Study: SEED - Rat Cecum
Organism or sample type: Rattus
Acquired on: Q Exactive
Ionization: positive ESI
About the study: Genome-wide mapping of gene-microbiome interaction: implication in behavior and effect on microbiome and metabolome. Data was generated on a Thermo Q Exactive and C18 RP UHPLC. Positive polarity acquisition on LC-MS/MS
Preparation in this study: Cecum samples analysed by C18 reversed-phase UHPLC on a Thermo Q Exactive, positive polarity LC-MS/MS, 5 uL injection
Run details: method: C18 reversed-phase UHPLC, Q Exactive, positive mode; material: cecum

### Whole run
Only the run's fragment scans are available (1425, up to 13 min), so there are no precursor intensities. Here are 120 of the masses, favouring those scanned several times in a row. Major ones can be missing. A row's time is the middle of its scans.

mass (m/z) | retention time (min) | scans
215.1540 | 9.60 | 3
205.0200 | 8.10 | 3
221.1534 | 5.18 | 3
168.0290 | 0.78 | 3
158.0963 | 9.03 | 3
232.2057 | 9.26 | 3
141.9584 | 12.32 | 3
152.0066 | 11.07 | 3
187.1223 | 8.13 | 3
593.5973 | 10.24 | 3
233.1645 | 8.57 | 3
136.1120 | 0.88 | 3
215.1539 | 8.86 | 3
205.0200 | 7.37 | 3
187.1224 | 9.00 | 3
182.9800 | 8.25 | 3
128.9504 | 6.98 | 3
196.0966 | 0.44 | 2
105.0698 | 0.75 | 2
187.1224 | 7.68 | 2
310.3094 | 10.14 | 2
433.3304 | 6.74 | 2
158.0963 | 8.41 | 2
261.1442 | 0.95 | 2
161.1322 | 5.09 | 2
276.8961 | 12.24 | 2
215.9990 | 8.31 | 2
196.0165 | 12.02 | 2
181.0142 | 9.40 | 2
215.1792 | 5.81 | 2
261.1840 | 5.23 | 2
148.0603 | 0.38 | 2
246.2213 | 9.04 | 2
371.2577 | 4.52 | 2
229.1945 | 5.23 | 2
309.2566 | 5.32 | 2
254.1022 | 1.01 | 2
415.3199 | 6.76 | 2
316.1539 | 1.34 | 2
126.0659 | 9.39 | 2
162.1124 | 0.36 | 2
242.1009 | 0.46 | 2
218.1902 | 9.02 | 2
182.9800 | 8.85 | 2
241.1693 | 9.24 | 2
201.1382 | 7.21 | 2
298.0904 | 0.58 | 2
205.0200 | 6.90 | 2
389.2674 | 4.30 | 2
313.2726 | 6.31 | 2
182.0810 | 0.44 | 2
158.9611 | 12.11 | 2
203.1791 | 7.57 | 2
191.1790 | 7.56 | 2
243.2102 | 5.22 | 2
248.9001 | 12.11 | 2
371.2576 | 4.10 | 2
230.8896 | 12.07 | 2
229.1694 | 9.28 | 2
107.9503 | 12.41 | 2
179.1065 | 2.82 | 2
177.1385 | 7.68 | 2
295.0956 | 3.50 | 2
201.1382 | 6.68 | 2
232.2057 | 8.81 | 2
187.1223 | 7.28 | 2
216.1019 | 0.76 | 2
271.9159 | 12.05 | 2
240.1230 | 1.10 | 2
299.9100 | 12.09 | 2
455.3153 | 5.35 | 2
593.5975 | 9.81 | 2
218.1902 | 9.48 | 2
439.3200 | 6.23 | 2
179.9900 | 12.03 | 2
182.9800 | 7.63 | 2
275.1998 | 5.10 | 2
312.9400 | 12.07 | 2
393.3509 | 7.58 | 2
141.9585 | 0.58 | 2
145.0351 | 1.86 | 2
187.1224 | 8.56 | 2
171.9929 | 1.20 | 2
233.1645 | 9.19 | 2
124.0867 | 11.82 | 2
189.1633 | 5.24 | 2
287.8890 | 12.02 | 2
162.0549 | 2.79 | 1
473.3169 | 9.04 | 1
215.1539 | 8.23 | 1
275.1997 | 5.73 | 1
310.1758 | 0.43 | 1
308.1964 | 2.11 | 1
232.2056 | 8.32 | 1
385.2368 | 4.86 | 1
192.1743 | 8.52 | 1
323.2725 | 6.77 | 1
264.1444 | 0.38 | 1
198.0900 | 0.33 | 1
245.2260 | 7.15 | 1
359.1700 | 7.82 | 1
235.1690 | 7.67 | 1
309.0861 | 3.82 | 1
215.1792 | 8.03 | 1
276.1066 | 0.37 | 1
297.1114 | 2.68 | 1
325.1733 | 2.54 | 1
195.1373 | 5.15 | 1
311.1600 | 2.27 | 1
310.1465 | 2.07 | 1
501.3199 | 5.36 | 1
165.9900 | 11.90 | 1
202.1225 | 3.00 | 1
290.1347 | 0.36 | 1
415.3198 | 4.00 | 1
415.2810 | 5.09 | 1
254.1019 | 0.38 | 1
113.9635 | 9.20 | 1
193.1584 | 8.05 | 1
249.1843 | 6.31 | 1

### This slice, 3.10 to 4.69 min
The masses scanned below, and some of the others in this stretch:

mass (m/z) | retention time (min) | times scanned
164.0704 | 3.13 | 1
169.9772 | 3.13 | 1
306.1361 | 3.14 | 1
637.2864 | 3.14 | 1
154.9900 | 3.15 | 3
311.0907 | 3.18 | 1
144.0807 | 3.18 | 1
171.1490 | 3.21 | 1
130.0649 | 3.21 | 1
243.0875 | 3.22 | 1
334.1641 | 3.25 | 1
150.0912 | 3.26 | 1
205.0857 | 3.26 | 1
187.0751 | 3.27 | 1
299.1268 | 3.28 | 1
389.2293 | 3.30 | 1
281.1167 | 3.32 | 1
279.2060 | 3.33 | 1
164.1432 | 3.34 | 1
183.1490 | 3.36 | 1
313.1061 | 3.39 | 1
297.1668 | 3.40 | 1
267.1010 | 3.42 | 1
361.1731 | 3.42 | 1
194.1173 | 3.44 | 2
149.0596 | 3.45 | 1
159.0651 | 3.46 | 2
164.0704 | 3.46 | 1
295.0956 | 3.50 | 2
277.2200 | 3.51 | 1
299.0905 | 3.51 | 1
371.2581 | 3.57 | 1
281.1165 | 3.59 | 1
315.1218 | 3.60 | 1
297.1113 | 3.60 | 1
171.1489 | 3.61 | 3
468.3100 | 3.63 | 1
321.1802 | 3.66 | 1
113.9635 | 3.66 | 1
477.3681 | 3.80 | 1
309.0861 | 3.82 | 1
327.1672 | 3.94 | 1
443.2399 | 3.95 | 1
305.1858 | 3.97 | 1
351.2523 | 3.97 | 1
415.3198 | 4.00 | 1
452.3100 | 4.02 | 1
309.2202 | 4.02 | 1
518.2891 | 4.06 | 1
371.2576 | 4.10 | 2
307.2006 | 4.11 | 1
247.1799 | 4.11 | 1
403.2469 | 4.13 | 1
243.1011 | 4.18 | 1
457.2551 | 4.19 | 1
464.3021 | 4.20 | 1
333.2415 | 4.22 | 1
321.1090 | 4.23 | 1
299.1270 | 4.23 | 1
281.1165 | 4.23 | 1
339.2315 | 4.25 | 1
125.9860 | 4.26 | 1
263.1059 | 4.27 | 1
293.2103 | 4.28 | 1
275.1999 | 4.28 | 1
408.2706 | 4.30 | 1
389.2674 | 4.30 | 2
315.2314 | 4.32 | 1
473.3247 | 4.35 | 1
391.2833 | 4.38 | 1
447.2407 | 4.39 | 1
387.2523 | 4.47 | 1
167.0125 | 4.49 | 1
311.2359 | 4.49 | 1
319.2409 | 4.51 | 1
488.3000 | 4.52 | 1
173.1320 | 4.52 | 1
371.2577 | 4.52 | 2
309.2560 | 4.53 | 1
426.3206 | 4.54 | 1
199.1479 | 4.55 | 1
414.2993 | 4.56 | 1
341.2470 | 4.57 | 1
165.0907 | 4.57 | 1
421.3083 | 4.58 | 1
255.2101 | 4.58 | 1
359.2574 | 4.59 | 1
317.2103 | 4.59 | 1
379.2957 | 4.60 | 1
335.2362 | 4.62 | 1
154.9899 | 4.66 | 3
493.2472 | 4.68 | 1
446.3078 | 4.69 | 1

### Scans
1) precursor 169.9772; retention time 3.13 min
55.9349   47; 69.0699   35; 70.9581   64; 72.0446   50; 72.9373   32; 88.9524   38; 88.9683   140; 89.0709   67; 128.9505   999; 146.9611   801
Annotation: Reads as inorganic or metal-containing ion.

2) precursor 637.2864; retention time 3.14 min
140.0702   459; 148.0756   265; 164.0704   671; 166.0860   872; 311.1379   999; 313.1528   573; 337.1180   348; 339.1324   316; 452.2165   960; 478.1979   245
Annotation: Tentative composition C33H41N4O9+. A better scan would help confirm this.
Peak formulas, by exact mass: 452.2165 C25H30N3O5+; 339.1324 C19H19N2O4+; 337.1180 C19H17N2O4+; 313.1528 C15H23NO6+•; 311.1379 C18H19N2O3+; 166.0860 C9H12NO2+; 164.0704 C9H10NO2+; 148.0756 C9H10NO+; 140.0702 C7H10NO2+

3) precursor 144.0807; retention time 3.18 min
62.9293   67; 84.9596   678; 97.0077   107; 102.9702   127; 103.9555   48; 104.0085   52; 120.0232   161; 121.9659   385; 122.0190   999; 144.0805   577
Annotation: Ion formula C10H10N+; adduct and structure open. This ion alone may not settle the call. Some main peaks are unassigned, so the spectrum may be mixed.

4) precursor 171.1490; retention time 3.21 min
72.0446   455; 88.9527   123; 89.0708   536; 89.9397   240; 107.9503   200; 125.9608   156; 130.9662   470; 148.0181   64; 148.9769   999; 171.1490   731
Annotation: Tentative composition C9H19N2O+. Some main peaks are unassigned, so the spectrum may be mixed.

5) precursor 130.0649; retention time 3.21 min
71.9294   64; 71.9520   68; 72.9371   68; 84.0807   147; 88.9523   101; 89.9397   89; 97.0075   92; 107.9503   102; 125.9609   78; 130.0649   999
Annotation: Tentative composition C9H8N+. This spectrum alone may not be enough to confirm it.

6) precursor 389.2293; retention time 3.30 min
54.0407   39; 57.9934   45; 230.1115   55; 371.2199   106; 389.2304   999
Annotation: Ion C21H34NaO5+, likely [M+Na]+ of C21H34O5; structure open.
Chance of each structure for C21H34O5 [M+Na]+: Arbaprostil, CCCCCC(C)(O)C=CC1C(O)CC(=O)C1CC=CCCCC(=O)O 0.48; not listed 0.52
Peak formulas, by exact mass: 389.2304 C21H34NaO5+ precursor; 371.2199 C21H32NaO4+

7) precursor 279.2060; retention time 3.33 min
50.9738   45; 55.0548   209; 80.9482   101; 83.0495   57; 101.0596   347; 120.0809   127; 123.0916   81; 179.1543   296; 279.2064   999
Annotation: Tentative composition C16H27N2O2+.
Peak formulas, by exact mass: 279.2064 C16H27N2O2+ precursor; 179.1543 C11H19N2+; 123.0916 C7H11N2+; 120.0809 C8H10N+; 101.0596 C5H9O2+; 83.0495 C5H7O+; 55.0548 C4H7+

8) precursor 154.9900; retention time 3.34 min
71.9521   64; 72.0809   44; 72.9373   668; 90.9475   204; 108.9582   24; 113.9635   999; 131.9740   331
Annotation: Reads as inorganic or metal-containing ion.

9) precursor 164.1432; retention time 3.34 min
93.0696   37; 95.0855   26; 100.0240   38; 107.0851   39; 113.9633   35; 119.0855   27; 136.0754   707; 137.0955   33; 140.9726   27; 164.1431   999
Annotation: Ion formula C11H18N+; adduct and structure open.

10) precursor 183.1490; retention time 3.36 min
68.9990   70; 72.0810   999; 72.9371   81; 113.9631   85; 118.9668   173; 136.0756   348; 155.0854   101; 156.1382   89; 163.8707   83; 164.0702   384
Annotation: Ion formula C10H19N2O+; adduct and structure open.

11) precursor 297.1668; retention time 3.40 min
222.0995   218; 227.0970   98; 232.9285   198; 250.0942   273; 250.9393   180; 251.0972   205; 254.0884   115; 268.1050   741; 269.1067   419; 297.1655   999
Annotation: Reads as inorganic or metal-containing ion. A better scan would help confirm this.

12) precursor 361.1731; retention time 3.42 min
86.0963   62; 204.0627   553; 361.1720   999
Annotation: Tentative composition C17H26N2NaO5+.
Peak formulas, by exact mass: 361.1720 C17H26N2NaO5+ precursor; 204.0627 C9H11NNaO3+; 86.0963 C5H12N+

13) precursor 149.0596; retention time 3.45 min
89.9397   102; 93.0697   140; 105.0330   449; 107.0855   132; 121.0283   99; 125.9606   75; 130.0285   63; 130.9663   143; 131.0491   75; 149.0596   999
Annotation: [M+H]+ of C9H8O2; best candidate, uncertain: Cinnamic acid, O=C(O)C=Cc1ccccc1.
Chance of each structure for C9H8O2 [M+H]+: Cinnamic acid, O=C(O)C=Cc1ccccc1 0.56; Vinyl benzoate, C=COC(=O)c1ccccc1 0.06; not listed 0.38
Peak formulas, by exact mass: 149.0596 C9H9O2+ precursor; 131.0491 C9H7O+; 121.0283 C7H5O2+; 105.0330 C7H5O+; 93.0697 C7H9+

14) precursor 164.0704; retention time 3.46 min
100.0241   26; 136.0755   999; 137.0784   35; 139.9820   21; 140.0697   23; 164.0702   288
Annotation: Ion formula C9H10NO2+; adduct and structure open. A better scan would help confirm this.
Chance of each structure for C9H11NO3 [M+H-H2O]+: Tyrosine, NC(Cc1ccc(O)cc1)C(=O)O 0.27; not listed 0.73
Peak formulas, by exact mass: 164.0702 C9H10NO2+ precursor; 136.0755 C8H10NO+

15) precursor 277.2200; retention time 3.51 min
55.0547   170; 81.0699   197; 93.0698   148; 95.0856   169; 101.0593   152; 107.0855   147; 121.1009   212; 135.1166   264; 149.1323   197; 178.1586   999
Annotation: By mass alone: 55.0547 C4H7+.

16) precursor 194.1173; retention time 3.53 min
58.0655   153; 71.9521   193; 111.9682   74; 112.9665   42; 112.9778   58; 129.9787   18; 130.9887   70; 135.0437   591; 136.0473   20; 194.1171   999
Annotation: Ion C11H16NO2+, likely [M]+ of C11H16NO2; structure open.
Chance of each structure for C11H16NO2 [M]+: (4-carboxyphenyl)methyl-trimethylazanium, C[N+](C)(C)Cc1ccc(C(=O)O)cc1 0.48; (3-carboxyphenyl)methyl-trimethylazanium, C[N+](C)(C)Cc1cccc(C(=O)O)c1 0.03; not listed 0.49
Peak formulas, by exact mass: 194.1171 C11H16NO2+ precursor; 135.0437 C8H7O2+; 58.0655 C3H8N+

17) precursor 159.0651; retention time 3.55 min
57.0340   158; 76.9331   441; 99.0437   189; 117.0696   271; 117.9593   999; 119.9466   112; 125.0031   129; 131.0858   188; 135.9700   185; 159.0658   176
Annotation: Tentative composition C7H11O4+. A better scan would help confirm this.

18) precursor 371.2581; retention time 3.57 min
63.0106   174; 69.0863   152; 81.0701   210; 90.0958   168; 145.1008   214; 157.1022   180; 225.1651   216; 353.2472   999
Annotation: Tentative composition C24H35O3+.
Peak formulas, by exact mass: 353.2472 C24H33O2+; 145.1008 C11H13+; 81.0701 C6H9+

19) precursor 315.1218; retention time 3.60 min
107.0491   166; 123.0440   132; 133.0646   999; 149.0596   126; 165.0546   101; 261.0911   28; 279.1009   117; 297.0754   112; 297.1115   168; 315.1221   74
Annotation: Ion C18H19O5+, likely [M+H]+ of C18H18O5; structure open. Likely class: Furanoid lignans.
Chance of each structure for C18H18O5 [M+H]+: 5-Hydroxyenterolactone, O=C1OCC(Cc2cccc(O)c2)C1Cc1cc(O)cc(O)c1 0.26; 4'-Hydroxyenterolactone, O=C1OCC(Cc2ccc(O)c(O)c2)C1Cc1cccc(O)c1 0.10; 4-Hydroxyenterolactone, O=C1OCC(Cc2cccc(O)c2)C1Cc1ccc(O)c(O)c1 0.08; 6'-Hydroxyenterolactone, O=C1OCC(Cc2cc(O)ccc2O)C1Cc1cccc(O)c1 0.04; 6-Hydroxyenterolactone, O=C1OCC(Cc2cccc(O)c2)C1Cc1cc(O)ccc1O 0.04; not listed 0.48
Peak formulas, by exact mass: 315.1221 C18H19O5+ precursor; 297.1115 C18H17O4+; 279.1009 C18H15O3+; 165.0546 C9H9O3+; 149.0596 C9H9O2+; 133.0646 C9H9O+; 123.0440 C7H7O2+; 107.0491 C7H7O+

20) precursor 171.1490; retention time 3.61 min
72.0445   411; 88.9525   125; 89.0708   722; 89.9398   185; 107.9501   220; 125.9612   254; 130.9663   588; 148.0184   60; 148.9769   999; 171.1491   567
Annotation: Tentative composition C9H19N2O+. Some main peaks are unassigned, so the spectrum may be mixed.

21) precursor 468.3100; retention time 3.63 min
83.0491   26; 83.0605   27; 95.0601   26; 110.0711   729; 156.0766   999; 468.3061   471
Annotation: By mass alone: 156.0766 C6H10N3O2+, 110.0711 C5H8N3+. Possible markers: 110.0711 (histidine immonium).

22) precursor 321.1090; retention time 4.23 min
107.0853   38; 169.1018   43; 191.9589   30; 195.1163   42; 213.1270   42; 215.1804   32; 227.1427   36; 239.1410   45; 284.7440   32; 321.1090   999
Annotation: Tentative composition C18H18NaO4+. A better scan would help confirm this.

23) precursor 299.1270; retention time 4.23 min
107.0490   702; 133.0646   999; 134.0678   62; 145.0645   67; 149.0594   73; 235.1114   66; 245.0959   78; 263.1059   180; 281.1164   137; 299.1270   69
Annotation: C18H18O4, seen as [M+H]+. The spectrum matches Enterolactone, O=C1OCC(Cc2cccc(O)c2)C1Cc1cccc(O)c1 (MSI level 2). Class: Furanoid lignans.
Peak formulas, by exact mass: 299.1270 C18H19O4+ precursor; 281.1164 C18H17O3+; 263.1059 C18H15O2+; 245.0959 C18H13O+; 235.1114 C17H15O+; 149.0594 C9H9O2+; 145.0645 C10H9O+; 133.0646 C9H9O+; 107.0490 C7H7O+ (piece *Cc1cccc(O)c1)

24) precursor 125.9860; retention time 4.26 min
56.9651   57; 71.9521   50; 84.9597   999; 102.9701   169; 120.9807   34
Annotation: Probably not a sample metabolite as such: calcium adduct ion, CaC3H4NO2+.

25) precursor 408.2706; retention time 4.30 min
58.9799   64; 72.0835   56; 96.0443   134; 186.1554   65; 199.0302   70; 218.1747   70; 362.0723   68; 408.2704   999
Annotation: Tentative composition C21H39NNaO5+. A better scan would help confirm this.

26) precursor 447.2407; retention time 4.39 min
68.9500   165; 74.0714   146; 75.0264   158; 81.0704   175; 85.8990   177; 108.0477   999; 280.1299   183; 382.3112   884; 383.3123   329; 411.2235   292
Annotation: By mass alone: 81.0704 C6H9+, 74.0714 C2H8N3+.

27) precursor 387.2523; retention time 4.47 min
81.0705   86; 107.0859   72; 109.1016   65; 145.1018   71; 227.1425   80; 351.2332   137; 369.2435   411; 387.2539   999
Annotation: Ion C24H35O4+, likely [M+H]+ of C24H34O4; structure open.

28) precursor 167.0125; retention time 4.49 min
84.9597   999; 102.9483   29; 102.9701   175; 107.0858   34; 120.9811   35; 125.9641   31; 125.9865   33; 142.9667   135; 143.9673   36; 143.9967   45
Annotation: Reads as inorganic or metal-containing ion.

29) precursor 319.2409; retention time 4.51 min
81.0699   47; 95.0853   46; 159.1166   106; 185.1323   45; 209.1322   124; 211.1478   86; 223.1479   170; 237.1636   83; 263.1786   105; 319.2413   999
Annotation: Tentative composition C24H31+.
Peak formulas, by exact mass: 319.2413 C24H31+ precursor; 263.1786 C20H23+; 237.1636 C18H21+; 223.1479 C17H19+; 211.1478 C16H19+; 209.1322 C16H17+; 185.1323 C14H17+; 159.1166 C12H15+; 95.0853 C7H11+; 81.0699 C6H9+

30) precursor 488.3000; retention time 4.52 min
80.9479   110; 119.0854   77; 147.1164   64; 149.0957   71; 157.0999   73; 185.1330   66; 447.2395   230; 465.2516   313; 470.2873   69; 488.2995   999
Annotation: Tentative composition C28H42NO6+.

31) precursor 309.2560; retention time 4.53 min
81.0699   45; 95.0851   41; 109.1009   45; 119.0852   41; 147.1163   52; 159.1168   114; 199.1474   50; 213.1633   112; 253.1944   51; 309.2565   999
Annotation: Tentative composition C23H33+. This ion alone may not settle the call.
Peak formulas, by exact mass: 309.2565 C23H33+ precursor; 253.1944 C19H25+; 213.1633 C16H21+; 199.1474 C15H19+; 159.1168 C12H15+; 147.1163 C11H15+; 119.0852 C9H11+; 109.1009 C8H13+; 95.0851 C7H11+; 81.0699 C6H9+

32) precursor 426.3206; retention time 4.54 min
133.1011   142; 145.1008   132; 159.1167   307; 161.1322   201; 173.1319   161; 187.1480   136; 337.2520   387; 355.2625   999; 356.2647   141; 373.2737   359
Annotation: [M+NH4]+ of C24H40O5, probably Muricholic acid, CC(CCC(=O)O)C1CCC2C3C(O)C(O)C4CC(O)CCC4(C)C3CCC12C. Likely class: Steroids and steroid derivatives.
Chance of each structure for C24H40O5 [M+NH4]+: Muricholic acid, CC(CCC(=O)O)C1CCC2C3C(O)C(O)C4CC(O)CCC4(C)C3CCC12C 0.73; CC(CCC(=O)O)C1CCC2C3C(O)CC4CC(O)CCC4(C)C3C(O)CC12C 0.05; not listed 0.22
Peak formulas, by exact mass: 373.2737 C24H37O3+; 355.2625 C24H35O2+; 337.2520 C24H33O+; 187.1480 C14H19+; 173.1319 C13H17+; 161.1322 C12H17+; 159.1167 C12H15+; 145.1008 C11H13+; 133.1011 C10H13+

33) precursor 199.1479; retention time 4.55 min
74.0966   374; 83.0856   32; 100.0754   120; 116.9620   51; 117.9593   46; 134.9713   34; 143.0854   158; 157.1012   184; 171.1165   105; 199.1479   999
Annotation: Tentative composition C15H19+.

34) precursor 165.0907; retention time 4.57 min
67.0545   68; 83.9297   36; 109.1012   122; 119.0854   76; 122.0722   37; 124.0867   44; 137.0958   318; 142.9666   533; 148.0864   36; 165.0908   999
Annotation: Ion formula C10H13O2+; adduct and structure open. May be an in-source fragment.
Peak formulas, by exact mass: 165.0908 C10H13O2+ precursor; 137.0958 C9H13O+; 119.0854 C9H11+; 109.1012 C8H13+; 67.0545 C5H7+

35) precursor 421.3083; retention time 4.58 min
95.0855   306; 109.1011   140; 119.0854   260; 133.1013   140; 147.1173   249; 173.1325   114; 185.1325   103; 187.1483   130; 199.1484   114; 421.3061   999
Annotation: By mass alone: 173.1325 C13H17+, 133.1013 C10H13+, 119.0854 C9H11+, 109.1011 C8H13+, 95.0855 C7H11+.

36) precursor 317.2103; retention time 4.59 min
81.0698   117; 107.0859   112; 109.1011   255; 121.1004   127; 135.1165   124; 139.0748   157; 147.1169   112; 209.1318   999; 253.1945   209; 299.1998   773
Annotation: Ion formula C20H29O3+; adduct and structure open.
Peak formulas, by exact mass: 299.1998 C20H27O2+; 253.1945 C19H25+; 147.1169 C11H15+; 139.0748 C8H11O2+; 135.1165 C10H15+; 121.1004 C9H13+; 109.1011 C8H13+; 107.0859 C8H11+; 81.0698 C6H9+

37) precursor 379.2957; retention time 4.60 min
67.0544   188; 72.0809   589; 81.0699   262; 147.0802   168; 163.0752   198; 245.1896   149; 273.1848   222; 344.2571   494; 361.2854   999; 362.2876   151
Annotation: Ion C22H39N2O3+, likely [M+H]+ of C22H38N2O3; structure open.
Peak formulas, by exact mass: 361.2854 C22H37N2O2+; 344.2571 C22H34NO2+; 245.1896 C17H25O+; 163.0752 C10H11O2+; 147.0802 C10H11O+; 81.0699 C6H9+; 72.0809 C4H10N+; 67.0544 C5H7+

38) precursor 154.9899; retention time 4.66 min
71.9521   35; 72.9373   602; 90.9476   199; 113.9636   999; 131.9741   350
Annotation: Reads as inorganic or metal-containing ion.

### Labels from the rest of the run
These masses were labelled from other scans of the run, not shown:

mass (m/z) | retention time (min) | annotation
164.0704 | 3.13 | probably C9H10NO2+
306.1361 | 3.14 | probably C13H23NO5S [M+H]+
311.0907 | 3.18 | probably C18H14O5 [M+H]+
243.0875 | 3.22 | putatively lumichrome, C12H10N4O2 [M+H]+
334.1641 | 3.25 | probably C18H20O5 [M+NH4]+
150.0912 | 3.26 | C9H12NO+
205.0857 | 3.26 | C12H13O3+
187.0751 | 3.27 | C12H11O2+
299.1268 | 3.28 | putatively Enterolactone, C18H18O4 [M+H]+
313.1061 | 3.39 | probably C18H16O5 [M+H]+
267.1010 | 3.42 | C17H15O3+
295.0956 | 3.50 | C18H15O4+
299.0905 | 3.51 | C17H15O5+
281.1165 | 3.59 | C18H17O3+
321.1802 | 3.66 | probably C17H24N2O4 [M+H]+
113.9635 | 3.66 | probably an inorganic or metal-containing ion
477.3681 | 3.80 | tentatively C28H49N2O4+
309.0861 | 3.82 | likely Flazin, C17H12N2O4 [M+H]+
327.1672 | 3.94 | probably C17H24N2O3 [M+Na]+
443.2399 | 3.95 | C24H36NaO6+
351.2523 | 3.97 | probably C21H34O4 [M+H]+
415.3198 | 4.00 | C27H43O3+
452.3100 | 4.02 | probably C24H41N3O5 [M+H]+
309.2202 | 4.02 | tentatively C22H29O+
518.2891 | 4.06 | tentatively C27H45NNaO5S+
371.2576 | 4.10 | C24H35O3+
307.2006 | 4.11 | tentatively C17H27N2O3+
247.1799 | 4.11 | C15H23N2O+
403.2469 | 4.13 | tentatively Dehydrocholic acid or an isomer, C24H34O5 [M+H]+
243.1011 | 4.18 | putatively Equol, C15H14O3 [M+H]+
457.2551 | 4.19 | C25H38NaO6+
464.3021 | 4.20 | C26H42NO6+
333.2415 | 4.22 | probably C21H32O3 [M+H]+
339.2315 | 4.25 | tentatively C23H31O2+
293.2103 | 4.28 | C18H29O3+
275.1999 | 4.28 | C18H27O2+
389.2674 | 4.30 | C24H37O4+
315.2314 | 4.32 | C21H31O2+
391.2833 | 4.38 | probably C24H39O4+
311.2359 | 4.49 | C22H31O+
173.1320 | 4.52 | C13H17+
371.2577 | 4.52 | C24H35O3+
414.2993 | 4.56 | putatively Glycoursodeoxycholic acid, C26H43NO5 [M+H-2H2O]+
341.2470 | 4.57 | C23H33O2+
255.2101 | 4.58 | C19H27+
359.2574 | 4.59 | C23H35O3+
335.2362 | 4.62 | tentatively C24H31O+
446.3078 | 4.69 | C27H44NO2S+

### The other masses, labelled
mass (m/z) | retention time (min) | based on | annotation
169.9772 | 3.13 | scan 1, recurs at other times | probably an inorganic or metal-containing ion (perhaps background, or a peak's tail)
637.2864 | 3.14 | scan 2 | tentatively C33H41N4O9+
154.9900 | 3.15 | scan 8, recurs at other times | probably an inorganic or metal-containing ion (perhaps background, or a peak's tail)
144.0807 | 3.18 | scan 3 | probably C10H10N+ (the spectrum may be mixed)
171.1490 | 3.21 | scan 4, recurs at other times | tentatively C9H19N2O+ (the spectrum may be mixed) (perhaps background, or a peak's tail)
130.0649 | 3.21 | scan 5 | tentatively C9H8N+
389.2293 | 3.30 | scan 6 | probably C21H34O5 [M+Na]+
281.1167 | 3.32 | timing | probably [M+H-H2O]+ of the molecule that gives 299.1268 (putatively Enterolactone)
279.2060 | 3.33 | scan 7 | tentatively C16H27N2O2+
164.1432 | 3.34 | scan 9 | probably C11H18N+
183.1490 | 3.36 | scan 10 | probably C10H19N2O+
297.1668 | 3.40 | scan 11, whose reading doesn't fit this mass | no label
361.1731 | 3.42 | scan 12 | tentatively C17H26N2NaO5+
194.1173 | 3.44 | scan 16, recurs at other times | probably C11H16NO2 [M]+ (perhaps background, or a peak's tail)
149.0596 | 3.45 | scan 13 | tentatively Cinnamic acid, C9H8O2 [M+H]+
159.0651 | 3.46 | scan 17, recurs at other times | tentatively C7H11O4+ (perhaps background, or a peak's tail)
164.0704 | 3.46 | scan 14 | probably C9H10NO2+
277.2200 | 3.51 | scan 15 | no label
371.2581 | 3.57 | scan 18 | tentatively C24H35O3+
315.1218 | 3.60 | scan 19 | probably C18H18O5 [M+H]+
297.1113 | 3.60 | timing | probably [M+H-H2O]+ of the molecule that gives 315.1218 (C18H18O5)
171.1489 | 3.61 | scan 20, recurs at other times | tentatively C9H19N2O+ (the spectrum may be mixed) (perhaps background, or a peak's tail)
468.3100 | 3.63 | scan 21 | no label
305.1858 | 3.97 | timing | probably [M+H]+ of the molecule that gives 327.1672 (C17H24N2O3)
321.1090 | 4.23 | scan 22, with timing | probably [M+Na]+ of the molecule that gives 299.1270 (putatively Enterolactone)
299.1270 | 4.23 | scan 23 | putatively Enterolactone, C18H18O4 [M+H]+
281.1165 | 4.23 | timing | probably [M+H-H2O]+ of the molecule that gives 299.1270 (putatively Enterolactone)
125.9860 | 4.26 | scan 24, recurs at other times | probably a calcium adduct ion (perhaps background, or a peak's tail)
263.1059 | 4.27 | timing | probably [M+H-2H2O]+ of the molecule that gives 299.1270 (putatively Enterolactone)
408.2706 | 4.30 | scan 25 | tentatively C21H39NNaO5+
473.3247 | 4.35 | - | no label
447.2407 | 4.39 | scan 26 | no label
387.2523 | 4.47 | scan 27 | probably C24H34O4 [M+H]+
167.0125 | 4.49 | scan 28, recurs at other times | probably an inorganic or metal-containing ion (perhaps background, or a peak's tail)
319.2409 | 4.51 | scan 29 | tentatively C24H31+
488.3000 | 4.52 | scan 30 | tentatively C28H42NO6+
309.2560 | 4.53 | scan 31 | tentatively C23H33+
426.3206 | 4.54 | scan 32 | likely Muricholic acid, C24H40O5 [M+NH4]+
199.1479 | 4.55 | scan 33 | tentatively C15H19+
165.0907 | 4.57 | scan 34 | C10H13O2+
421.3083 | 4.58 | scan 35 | no label
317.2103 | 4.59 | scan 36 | C20H29O3+
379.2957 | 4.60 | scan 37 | probably C22H38N2O3 [M+H]+
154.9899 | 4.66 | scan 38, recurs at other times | probably an inorganic or metal-containing ion (perhaps background, or a peak's tail)
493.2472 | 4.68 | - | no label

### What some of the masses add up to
- At 3.28 min, 2 masses probably come from one molecule, putatively Enterolactone (C18H18O4): 299.1268 [M+H]+ and 281.1167 [M+H-H2O]+.
- At 3.60 min, 2 masses probably come from one molecule, C18H18O5: 315.1218 [M+H]+ and 297.1113 [M+H-H2O]+.
- At 3.94 min, 2 masses probably come from one molecule, C17H24N2O3: 327.1672 [M+Na]+ and 305.1858 [M+H]+.
- At 4.23 min, 4 masses probably come from one molecule, putatively Enterolactone (C18H18O4): 299.1270 [M+H]+, 321.1090 [M+Na]+, 281.1165 [M+H-H2O]+ and 263.1059 [M+H-2H2O]+.